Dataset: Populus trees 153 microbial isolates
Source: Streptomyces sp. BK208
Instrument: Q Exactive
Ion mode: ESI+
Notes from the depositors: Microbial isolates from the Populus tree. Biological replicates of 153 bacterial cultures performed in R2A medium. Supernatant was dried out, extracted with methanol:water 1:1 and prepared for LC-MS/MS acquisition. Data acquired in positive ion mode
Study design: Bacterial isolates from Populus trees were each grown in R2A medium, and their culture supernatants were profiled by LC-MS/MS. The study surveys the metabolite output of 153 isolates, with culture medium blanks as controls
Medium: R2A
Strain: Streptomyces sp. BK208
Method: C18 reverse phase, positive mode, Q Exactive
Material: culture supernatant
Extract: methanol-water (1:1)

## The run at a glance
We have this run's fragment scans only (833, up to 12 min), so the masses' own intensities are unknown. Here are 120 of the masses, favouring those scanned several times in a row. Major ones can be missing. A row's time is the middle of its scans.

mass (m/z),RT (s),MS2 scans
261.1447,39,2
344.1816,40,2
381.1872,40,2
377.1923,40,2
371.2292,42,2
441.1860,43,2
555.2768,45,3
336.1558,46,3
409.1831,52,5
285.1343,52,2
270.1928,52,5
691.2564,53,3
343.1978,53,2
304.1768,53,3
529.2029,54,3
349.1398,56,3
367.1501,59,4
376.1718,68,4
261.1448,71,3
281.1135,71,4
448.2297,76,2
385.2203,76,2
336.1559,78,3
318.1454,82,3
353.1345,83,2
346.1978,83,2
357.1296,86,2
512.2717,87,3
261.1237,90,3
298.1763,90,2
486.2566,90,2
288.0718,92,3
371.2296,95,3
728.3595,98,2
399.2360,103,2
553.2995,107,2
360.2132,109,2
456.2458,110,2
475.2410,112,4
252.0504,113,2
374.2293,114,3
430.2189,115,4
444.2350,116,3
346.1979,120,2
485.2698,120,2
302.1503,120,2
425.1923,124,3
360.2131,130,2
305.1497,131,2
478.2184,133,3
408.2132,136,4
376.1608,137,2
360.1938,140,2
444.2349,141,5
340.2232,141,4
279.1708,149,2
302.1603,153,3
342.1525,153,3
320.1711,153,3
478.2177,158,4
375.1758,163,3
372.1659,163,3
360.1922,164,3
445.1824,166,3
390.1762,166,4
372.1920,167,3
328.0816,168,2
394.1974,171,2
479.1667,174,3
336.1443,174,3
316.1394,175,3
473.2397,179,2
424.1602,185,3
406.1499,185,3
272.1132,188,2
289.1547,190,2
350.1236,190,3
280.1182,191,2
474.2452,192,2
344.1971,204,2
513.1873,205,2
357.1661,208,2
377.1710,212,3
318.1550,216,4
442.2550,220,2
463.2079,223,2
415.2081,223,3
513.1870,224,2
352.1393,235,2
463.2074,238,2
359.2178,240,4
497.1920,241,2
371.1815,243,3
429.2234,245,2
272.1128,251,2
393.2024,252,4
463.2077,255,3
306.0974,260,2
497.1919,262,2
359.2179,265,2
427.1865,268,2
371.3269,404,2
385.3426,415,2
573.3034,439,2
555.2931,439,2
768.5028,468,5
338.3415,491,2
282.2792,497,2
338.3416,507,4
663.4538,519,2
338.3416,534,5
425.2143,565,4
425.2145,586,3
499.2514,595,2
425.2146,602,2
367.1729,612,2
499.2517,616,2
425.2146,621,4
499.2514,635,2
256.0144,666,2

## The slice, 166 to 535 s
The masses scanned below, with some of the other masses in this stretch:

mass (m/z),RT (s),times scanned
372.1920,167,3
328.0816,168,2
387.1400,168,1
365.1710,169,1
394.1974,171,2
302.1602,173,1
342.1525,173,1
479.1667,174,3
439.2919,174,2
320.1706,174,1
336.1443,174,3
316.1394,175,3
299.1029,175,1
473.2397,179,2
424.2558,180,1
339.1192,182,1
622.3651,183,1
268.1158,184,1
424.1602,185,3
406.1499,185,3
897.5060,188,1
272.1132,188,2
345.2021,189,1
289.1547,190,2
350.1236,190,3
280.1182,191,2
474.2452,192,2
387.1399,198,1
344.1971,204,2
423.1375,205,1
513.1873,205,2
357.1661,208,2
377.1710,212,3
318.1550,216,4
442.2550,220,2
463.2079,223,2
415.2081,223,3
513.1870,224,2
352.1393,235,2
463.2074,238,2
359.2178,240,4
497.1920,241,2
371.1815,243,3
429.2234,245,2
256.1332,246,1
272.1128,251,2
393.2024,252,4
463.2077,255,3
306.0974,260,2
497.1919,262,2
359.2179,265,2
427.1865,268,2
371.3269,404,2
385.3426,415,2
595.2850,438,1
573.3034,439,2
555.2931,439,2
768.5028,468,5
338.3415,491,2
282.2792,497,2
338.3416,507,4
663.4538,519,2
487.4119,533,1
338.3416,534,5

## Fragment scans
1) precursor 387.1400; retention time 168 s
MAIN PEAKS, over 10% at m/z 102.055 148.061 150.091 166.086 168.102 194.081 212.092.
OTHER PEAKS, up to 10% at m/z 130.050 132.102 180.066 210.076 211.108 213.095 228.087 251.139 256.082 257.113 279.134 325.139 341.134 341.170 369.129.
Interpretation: Ion C16H23N2O9+, likely [M+H]+ of C16H22N2O9; structure open. Class: Carboxylic acids and derivatives.
Fragment ions: 102.055 C4H8NO2+; 130.050 C5H8NO3+; 132.102 C6H14NO2+; 148.061 C5H10NO4+; 150.091 C9H12NO+; 166.086 C9H12NO2+; 168.102 C9H14NO2+; 194.081 C10H12NO3+; 212.092 C10H14NO4+; 256.082 C11H14NO6+; 341.134 C15H21N2O7+ (CH2O2 lost)

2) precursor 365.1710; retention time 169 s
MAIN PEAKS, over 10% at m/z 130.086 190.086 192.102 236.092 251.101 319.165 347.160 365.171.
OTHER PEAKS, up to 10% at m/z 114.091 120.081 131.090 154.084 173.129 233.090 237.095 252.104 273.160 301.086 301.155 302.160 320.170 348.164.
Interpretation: Ion C18H25N2O6+, likely [M+H]+ of C18H24N2O6; structure open.
Fragment ions: 130.086 C6H12NO2+; 173.129 C8H17N2O2+; 190.086 C11H12NO2+; 192.102 C11H14NO2+; 236.092 C12H14NO4+; 301.155 C17H21N2O3+ (CH2O2 + H2O lost); 319.165 C17H23N2O4+ (CH2O2 lost); 347.160 C18H23N2O5+ (H2O lost); 365.171 C18H25N2O6+ (precursor)

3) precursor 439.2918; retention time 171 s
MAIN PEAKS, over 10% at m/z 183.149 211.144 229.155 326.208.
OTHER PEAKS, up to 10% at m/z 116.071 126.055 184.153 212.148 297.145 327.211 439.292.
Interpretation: Ion C22H39N4O5+, likely [M+H]+ of C22H38N4O5; structure open. Class: Polypeptides.
Fragment ions: 126.055 C6H8NO2+; 183.149 C10H19N2O+; 211.144 C11H19N2O2+; 229.155 C11H21N2O3+; 326.208 C16H28N3O4+; 439.292 C22H39N4O5+ (precursor)
Candidates for C22H38N4O5 [M+H]+, with the chance of each: CC(C)CC(N)C(=O)N1CCCC1C(=O)N1CCCC1C(=O)NC(CC(C)C)C(=O)O (9%); CCC(C)C(N)C(=O)N1CCCC1C(=O)N1CCCC1C(=O)NC(CC(C)C)C(=O)O (in silico) (7%); CCC(C)C(NC(=O)C1CCCN1C(=O)C1CCCN1C(=O)C(N)CC(C)C)C(=O)O (in silico) (4%); CCC(C)C(N)C(=O)N1CCCC1C(=O)N1CCCC1C(=O)NC(C(=O)O)C(C)CC (in silico) (4%); not listed (76%)

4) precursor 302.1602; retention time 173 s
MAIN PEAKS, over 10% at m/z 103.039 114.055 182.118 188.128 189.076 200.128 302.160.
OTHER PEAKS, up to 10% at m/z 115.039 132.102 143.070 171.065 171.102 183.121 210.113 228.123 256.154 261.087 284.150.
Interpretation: The ion is C14H24NO6+.
Fragment ions: 103.039 C4H7O3+; 114.055 C5H8NO2+; 115.039 C5H7O3+; 132.102 C6H14NO2+; 171.065 C8H11O4+; 182.118 C10H16NO2+; 188.128 C9H18NO3+; 189.076 C8H13O5+; 200.128 C10H18NO3+; 210.113 C11H16NO3+ (C3H8O3 lost); 228.123 C11H18NO4+ (C3H6O2 lost); 284.150 C14H22NO5+ (H2O lost); 302.160 C14H24NO6+ (precursor)

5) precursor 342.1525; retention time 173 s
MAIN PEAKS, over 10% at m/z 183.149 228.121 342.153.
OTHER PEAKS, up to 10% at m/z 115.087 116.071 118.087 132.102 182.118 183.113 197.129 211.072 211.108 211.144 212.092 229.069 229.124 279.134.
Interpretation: Ion C14H25NNaO7+, likely [M+Na]+ of C14H25NO7; structure open. Class: Carboxylic acids and derivatives. This ion alone may not settle the call.
Fragment ions: 116.071 C5H10NO2+; 132.102 C6H14NO2+; 228.121 C9H19NNaO4+; 229.069 C8H14NaO6+; 342.153 C14H25NNaO7+ (precursor)

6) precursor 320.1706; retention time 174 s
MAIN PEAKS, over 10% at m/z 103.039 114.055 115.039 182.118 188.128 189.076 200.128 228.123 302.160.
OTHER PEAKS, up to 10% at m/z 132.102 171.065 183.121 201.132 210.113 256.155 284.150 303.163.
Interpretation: Elutes with scan 5, and the two masses fit one molecule, C14H25NO7, as [M+Na]+ there and [M+H]+ here. So this ion is probably C14H26NO7+.
Fragment ions: 103.039 C4H7O3+; 114.055 C5H8NO2+; 115.039 C5H7O3+; 182.118 C10H16NO2+; 188.128 C9H18NO3+; 189.076 C8H13O5+; 200.128 C10H18NO3+; 210.113 C11H16NO3+; 228.123 C11H18NO4+ (C3H8O3 lost); 256.155 C13H22NO4+ (CH2O2 + H2O lost); 284.150 C14H22NO5+ (2 H2O lost); 302.160 C14H24NO6+ (H2O lost)

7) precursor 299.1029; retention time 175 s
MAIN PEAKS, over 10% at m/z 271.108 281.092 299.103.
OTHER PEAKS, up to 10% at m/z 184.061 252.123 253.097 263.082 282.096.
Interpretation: Ion C16H15N2O4+, likely [M+H]+ of C16H14N2O4; structure open.
Fragment ions: 184.061 C8H10NO4+; 253.097 C15H13N2O2+ (CH2O2 lost); 263.082 C16H11N2O2+ (2 H2O lost); 271.108 C15H15N2O3+ (CO lost); 281.092 C16H13N2O3+ (H2O lost); 299.103 C16H15N2O4+ (precursor)
Candidates for C16H14N2O4 [M+H]+, with the chance of each: O=C(O)CCCc1nc(C(=O)O)cc2c1[nH]c1ccccc12 (in silico) (17%); not listed (83%)

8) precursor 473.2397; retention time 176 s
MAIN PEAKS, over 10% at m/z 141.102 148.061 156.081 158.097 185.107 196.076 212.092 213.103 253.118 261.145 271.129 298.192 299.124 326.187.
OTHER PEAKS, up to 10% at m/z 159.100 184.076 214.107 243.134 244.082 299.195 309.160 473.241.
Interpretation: Ion C24H33N4O6+, likely [M+H]+ of C24H32N4O6; structure open.
Fragment ions: 141.102 C7H13N2O+; 148.061 C5H10NO4+; 156.081 C11H10N+; 158.097 C11H12N+; 184.076 C12H10NO+; 185.107 C12H13N2+; 196.076 C13H10NO+; 212.092 C10H14NO4+; 213.103 C13H13N2O+; 214.107 C10H16NO4+; 243.134 C11H19N2O4+; 244.082 C10H14NO6+; 253.118 C12H17N2O4+; 261.145 C11H21N2O5+; 271.129 C12H19N2O5+; 298.192 C18H24N3O+; 299.124 C13H19N2O6+; 309.160 C19H21N2O2+; 326.187 C19H24N3O2+; 473.241 C24H33N4O6+ (precursor)

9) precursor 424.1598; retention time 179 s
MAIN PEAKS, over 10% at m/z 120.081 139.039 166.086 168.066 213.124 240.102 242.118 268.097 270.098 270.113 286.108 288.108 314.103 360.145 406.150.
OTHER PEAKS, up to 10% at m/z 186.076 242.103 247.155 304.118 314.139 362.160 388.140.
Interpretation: Ion C20H26NO9+, likely [M+H]+ of C20H25NO9; structure open. Class: Carboxylic acids and derivatives.
Fragment ions: 139.039 C7H7O3+; 166.086 C9H12NO2+; 168.066 C8H10NO3+; 186.076 C8H12NO4+; 240.102 C15H14NO2+; 242.103 C11H16NO5+; 242.118 C15H16NO2+; 270.098 C12H16NO6+; 270.113 C16H16NO3+; 286.108 C16H16NO4+; 288.108 C12H18NO7+; 304.118 C16H18NO5+; 314.103 C17H16NO5+; 314.139 C18H20NO4+; 360.145 C19H22NO6+ (CH2O2 + H2O lost); 362.160 C19H24NO6+ (CH2O3 lost); 388.140 C20H22NO7+ (2 H2O lost); 406.150 C20H24NO8+ (H2O lost)

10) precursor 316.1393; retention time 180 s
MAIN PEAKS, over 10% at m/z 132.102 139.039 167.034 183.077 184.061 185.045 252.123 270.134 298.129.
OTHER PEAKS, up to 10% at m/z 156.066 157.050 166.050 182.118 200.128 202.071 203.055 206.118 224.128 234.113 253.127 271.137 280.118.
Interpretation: Ion C14H22NO7+, likely [M+H]+ of C14H21NO7; structure open. Class: Carboxylic acids and derivatives.
Fragment ions: 132.102 C6H14NO2+; 139.039 C7H7O3+; 156.066 C7H10NO3+; 167.034 C8H7O4+; 184.061 C8H10NO4+; 185.045 C8H9O5+; 200.128 C10H18NO3+; 203.055 C8H11O6+; 224.128 C12H18NO3+ (C2H4O4 lost); 234.113 C13H16NO3+; 252.123 C13H18NO4+ (CH2O2 + H2O lost); 270.134 C13H20NO5+ (CH2O2 lost); 298.129 C14H20NO6+ (H2O lost)

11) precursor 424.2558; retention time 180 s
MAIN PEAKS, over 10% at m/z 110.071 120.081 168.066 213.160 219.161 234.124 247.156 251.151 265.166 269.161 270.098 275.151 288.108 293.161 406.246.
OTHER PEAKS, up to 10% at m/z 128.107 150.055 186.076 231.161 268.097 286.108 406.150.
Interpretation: Ion C20H34N5O5+, likely [M+H]+ of C20H33N5O5; structure open. Class: Polypeptides.
Fragment ions: 110.071 C5H8N3+; 128.107 C7H14NO+; 150.055 C8H8NO2+; 168.066 C8H10NO3+; 186.076 C8H12NO4+; 213.160 C11H21N2O2+; 219.161 C12H19N4+; 231.161 C13H19N4+; 234.124 C12H16N3O2+; 247.156 C13H19N4O+; 251.151 C12H19N4O2+; 265.166 C13H21N4O2+; 269.161 C12H21N4O3+; 275.151 C14H19N4O2+; 293.161 C14H21N4O3+; 406.246 C20H32N5O4+ (H2O lost)

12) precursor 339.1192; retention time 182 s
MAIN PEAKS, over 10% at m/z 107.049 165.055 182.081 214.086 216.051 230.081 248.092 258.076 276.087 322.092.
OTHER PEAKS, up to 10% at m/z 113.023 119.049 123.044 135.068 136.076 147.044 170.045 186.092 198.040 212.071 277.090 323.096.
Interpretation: The ion is C15H19N2O7+.
Fragment ions: 107.049 C7H7O+; 119.049 C8H7O+; 123.044 C7H7O2+; 136.076 C8H10NO+; 147.044 C9H7O2+; 165.055 C9H9O3+; 170.045 C7H8NO4+; 182.081 C9H12NO3+; 198.040 C8H8NO5+; 214.086 C13H12NO2+; 216.051 C8H10NO6+; 230.081 C13H12NO3+; 248.092 C13H14NO4+ (C2H5NO3 lost); 258.076 C14H12NO4+; 276.087 C14H14NO5+ (CH5NO2 lost); 322.092 C15H16NO7+ (NH3 lost)

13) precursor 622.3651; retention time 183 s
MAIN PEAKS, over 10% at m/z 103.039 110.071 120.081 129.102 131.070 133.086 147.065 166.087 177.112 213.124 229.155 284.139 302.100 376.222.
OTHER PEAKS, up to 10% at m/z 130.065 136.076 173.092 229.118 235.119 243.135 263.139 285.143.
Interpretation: Tentative composition C26H56NO15+. This ion alone may not settle the call.
Fragment ions: 103.039 C4H7O3+; 131.070 C6H11O3+; 133.086 C6H13O3+; 147.065 C6H11O4+; 166.087 C9H12NO2+; 177.112 C8H17O4+; 302.100 C13H18O8+•

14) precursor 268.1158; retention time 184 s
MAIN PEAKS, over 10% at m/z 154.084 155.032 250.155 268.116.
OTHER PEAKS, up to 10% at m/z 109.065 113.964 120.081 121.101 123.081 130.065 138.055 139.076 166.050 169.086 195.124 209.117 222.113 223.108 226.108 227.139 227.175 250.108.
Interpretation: Ion C11H19NNaO5+, likely [M+Na]+ of C11H19NO5; structure open. Class: Carboxylic acids and derivatives. This scan alone may not settle the call.
Fragment ions: 109.065 C7H9O+; 121.101 C9H13+; 123.081 C8H11O+; 130.065 C9H8N+; 138.055 C7H8NO2+; 139.076 C8H11O2+; 154.084 C6H13NNaO2+; 155.032 C5H8NaO4+; 166.050 C8H8NO3+; 169.086 C9H13O3+ (C2H6NNaO2 lost); 226.108 C11H16NO4+; 268.116 C11H19NNaO5+ (precursor)

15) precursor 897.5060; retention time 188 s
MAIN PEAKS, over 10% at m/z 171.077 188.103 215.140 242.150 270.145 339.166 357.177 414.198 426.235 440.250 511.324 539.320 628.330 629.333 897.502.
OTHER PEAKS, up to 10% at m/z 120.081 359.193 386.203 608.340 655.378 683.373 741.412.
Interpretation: By mass alone: 171.077 C7H11N2O3+. No formula scored well. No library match.

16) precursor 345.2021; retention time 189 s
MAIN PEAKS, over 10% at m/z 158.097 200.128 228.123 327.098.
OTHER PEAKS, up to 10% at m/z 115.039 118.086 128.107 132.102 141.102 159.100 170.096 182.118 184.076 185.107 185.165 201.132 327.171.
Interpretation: Ion C16H29N2O6+, likely [M+H]+ of C16H28N2O6; structure open. Class: Carboxylic acids and derivatives. This scan alone may not settle the call.
Fragment ions: 115.039 C5H7O3+; 118.086 C5H12NO2+; 158.097 C11H12N+; 182.118 C10H16NO2+; 185.165 C10H21N2O+; 200.128 C10H18NO3+; 228.123 C11H18NO4+

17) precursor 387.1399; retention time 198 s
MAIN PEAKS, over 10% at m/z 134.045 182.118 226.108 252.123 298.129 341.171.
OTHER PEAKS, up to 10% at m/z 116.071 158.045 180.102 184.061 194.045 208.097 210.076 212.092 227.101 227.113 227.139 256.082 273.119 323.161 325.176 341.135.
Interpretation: By mass alone: 158.045 C6H8NO4+, 116.071 C5H10NO2+. No formula scored well. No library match.

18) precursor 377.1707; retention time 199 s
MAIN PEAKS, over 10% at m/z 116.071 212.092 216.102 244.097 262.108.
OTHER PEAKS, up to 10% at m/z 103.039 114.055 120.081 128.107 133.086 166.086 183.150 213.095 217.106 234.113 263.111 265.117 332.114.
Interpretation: Ion C19H25N2O6+, likely [M+H]+ of C19H24N2O6; structure open. Class: Carboxylic acids and derivatives. This scan alone may not settle the call.
Fragment ions: 103.039 C4H7O3+; 116.071 C5H10NO2+; 128.107 C7H14NO+; 133.086 C6H13O3+; 212.092 C10H14NO4+; 216.102 C13H14NO2+; 244.097 C14H14NO3+; 262.108 C14H16NO4+

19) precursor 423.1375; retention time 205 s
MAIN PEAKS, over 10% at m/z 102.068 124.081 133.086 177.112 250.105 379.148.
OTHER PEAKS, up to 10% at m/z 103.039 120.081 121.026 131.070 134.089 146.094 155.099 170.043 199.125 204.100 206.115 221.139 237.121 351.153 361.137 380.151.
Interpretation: Ion C17H24N2NaO9+, likely [M+Na]+ of C17H24N2O9; structure open. This ion alone may not settle the call.
Fragment ions: 103.039 C4H7O3+; 131.070 C6H11O3+; 133.086 C6H13O3+; 146.094 C8H13NNa+; 170.043 C5H9NNaO4+; 177.112 C8H17O4+; 204.100 C10H15NNaO2+; 206.115 C10H17NNaO2+; 221.139 C10H21O5+; 237.121 C10H18N2NaO3+; 250.105 C11H17NNaO4+; 351.153 C15H24N2NaO6+ (C2O3 lost); 361.137 C16H22N2NaO6+ (CH2O3 lost); 379.148 C16H24N2NaO7+ (CO2 lost)

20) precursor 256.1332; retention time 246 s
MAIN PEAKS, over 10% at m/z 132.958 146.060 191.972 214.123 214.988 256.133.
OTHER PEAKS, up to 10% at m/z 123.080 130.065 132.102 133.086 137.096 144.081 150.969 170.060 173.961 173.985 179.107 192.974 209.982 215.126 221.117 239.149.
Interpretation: Tentative composition C16H18NO2+. This ion alone may not settle the call.

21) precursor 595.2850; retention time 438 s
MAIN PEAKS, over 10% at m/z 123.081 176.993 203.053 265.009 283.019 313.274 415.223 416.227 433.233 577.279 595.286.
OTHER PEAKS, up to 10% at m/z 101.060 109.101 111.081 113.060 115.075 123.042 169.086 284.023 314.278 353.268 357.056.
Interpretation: Likely the lipid LPI 16:0 (C25H49O12P, [M+Na]+).
Fragment ions: 101.060 C5H9O2+; 113.060 C6H9O2+; 115.075 C6H11O2+; 123.042 C5H8NaO2+; 123.081 C8H11O+; 176.993 C3H7NaO5P+; 203.053 C6H12NaO6+; 265.009 C6H11NaO8P+; 283.019 C6H13NaO9P+; 313.274 C19H37O3+; 357.056 C9H19NaO11P+; 415.223 C19H37NaO6P+; 433.233 C19H39NaO7P+; 595.286 C25H49NaO12P+ (precursor)

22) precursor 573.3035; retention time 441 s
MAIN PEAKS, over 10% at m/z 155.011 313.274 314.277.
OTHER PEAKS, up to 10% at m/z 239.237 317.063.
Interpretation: Appears at about the same time as scan 21, and together they fit one molecule, C25H49O12P, as [M+Na]+ there and [M+H]+ here. Likely the lipid LPI 16:0 (C25H49O12P, [M+H]+).
Fragment ions: 155.011 C3H8O5P+; 313.274 C19H37O3+

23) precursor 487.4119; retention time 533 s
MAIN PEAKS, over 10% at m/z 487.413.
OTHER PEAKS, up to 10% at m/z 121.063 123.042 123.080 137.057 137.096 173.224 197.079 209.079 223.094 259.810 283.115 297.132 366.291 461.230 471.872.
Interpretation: By mass alone: 137.096 C9H13O+, 123.080 C8H11O+. No formula scored well. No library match.

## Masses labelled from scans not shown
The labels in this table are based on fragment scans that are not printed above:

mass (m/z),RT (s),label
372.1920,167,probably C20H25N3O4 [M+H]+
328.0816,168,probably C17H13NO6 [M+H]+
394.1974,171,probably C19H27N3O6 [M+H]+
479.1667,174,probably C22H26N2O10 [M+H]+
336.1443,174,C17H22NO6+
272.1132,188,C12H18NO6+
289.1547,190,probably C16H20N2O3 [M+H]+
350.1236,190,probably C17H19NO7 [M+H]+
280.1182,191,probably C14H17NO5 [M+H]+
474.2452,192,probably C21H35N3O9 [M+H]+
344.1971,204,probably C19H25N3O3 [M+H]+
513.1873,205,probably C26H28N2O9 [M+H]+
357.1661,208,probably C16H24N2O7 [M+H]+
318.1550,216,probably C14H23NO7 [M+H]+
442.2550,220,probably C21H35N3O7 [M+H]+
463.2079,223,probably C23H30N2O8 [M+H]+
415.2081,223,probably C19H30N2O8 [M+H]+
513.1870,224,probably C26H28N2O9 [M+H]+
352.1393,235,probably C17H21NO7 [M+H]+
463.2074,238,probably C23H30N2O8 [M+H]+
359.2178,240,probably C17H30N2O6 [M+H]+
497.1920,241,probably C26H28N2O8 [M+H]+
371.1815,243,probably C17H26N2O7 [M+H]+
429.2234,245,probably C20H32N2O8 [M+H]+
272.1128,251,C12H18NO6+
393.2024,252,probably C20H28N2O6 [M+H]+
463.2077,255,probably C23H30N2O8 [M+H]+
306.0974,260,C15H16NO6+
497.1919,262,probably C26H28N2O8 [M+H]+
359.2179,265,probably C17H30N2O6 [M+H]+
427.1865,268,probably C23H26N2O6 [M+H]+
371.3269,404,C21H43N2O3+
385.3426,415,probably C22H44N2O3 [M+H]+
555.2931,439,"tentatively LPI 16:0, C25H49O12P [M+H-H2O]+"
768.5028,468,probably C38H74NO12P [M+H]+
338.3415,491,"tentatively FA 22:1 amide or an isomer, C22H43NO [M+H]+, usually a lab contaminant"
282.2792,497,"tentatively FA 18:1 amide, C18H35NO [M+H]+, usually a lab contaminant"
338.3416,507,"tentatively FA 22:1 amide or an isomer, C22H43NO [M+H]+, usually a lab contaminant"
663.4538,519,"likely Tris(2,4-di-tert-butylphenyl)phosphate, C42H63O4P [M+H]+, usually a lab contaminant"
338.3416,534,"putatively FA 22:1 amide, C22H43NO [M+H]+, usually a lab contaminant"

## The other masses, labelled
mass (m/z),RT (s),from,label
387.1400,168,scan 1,probably C16H22N2O9 [M+H]+
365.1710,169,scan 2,probably C18H24N2O6 [M+H]+
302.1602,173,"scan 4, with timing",probably [M+H-H2O]+ of the molecule that gives 320.1706 (C14H25NO7)
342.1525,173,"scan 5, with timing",probably [M+Na]+ of the molecule that gives 320.1706 (C14H25NO7)
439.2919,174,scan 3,probably C22H38N4O5 [M+H]+
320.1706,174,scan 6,probably C14H25NO7 [M+H]+
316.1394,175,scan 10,probably C14H21NO7 [M+H]+
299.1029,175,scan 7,probably C16H14N2O4 [M+H]+
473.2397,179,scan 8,probably C24H32N4O6 [M+H]+
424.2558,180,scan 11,probably C20H33N5O5 [M+H]+
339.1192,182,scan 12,C15H19N2O7+
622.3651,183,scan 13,tentatively C26H56NO15+
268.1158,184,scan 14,probably C11H19NO5 [M+Na]+
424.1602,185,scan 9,probably C20H25NO9 [M+H]+
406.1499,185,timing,probably [M+H-H2O]+ of the molecule that gives 424.1602 (C20H25NO9)
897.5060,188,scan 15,unknown
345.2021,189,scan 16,probably C16H28N2O6 [M+H]+
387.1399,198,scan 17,unknown
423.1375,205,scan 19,probably C17H24N2O9 [M+Na]+
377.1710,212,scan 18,probably C19H24N2O6 [M+H]+
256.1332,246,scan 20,tentatively C16H18NO2+
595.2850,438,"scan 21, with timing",probably [M+Na]+ of the molecule that gives 573.3034 (likely LPI 16:0)
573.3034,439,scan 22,"likely LPI 16:0, C25H49O12P [M+H]+"
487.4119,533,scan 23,unknown

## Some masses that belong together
- At 174 s, 3 masses probably come from one molecule, C14H25NO7: 320.1706 [M+H]+, 342.1525 [M+Na]+ and 302.1602 [M+H-H2O]+.
- At 185 s, 2 masses probably come from one molecule, C20H25NO9: 424.1602 [M+H]+ and 406.1499 [M+H-H2O]+.
- At 439 s, 2 masses probably come from one molecule, likely LPI 16:0 (C25H49O12P): 573.3034 [M+H]+ and 595.2850 [M+Na]+.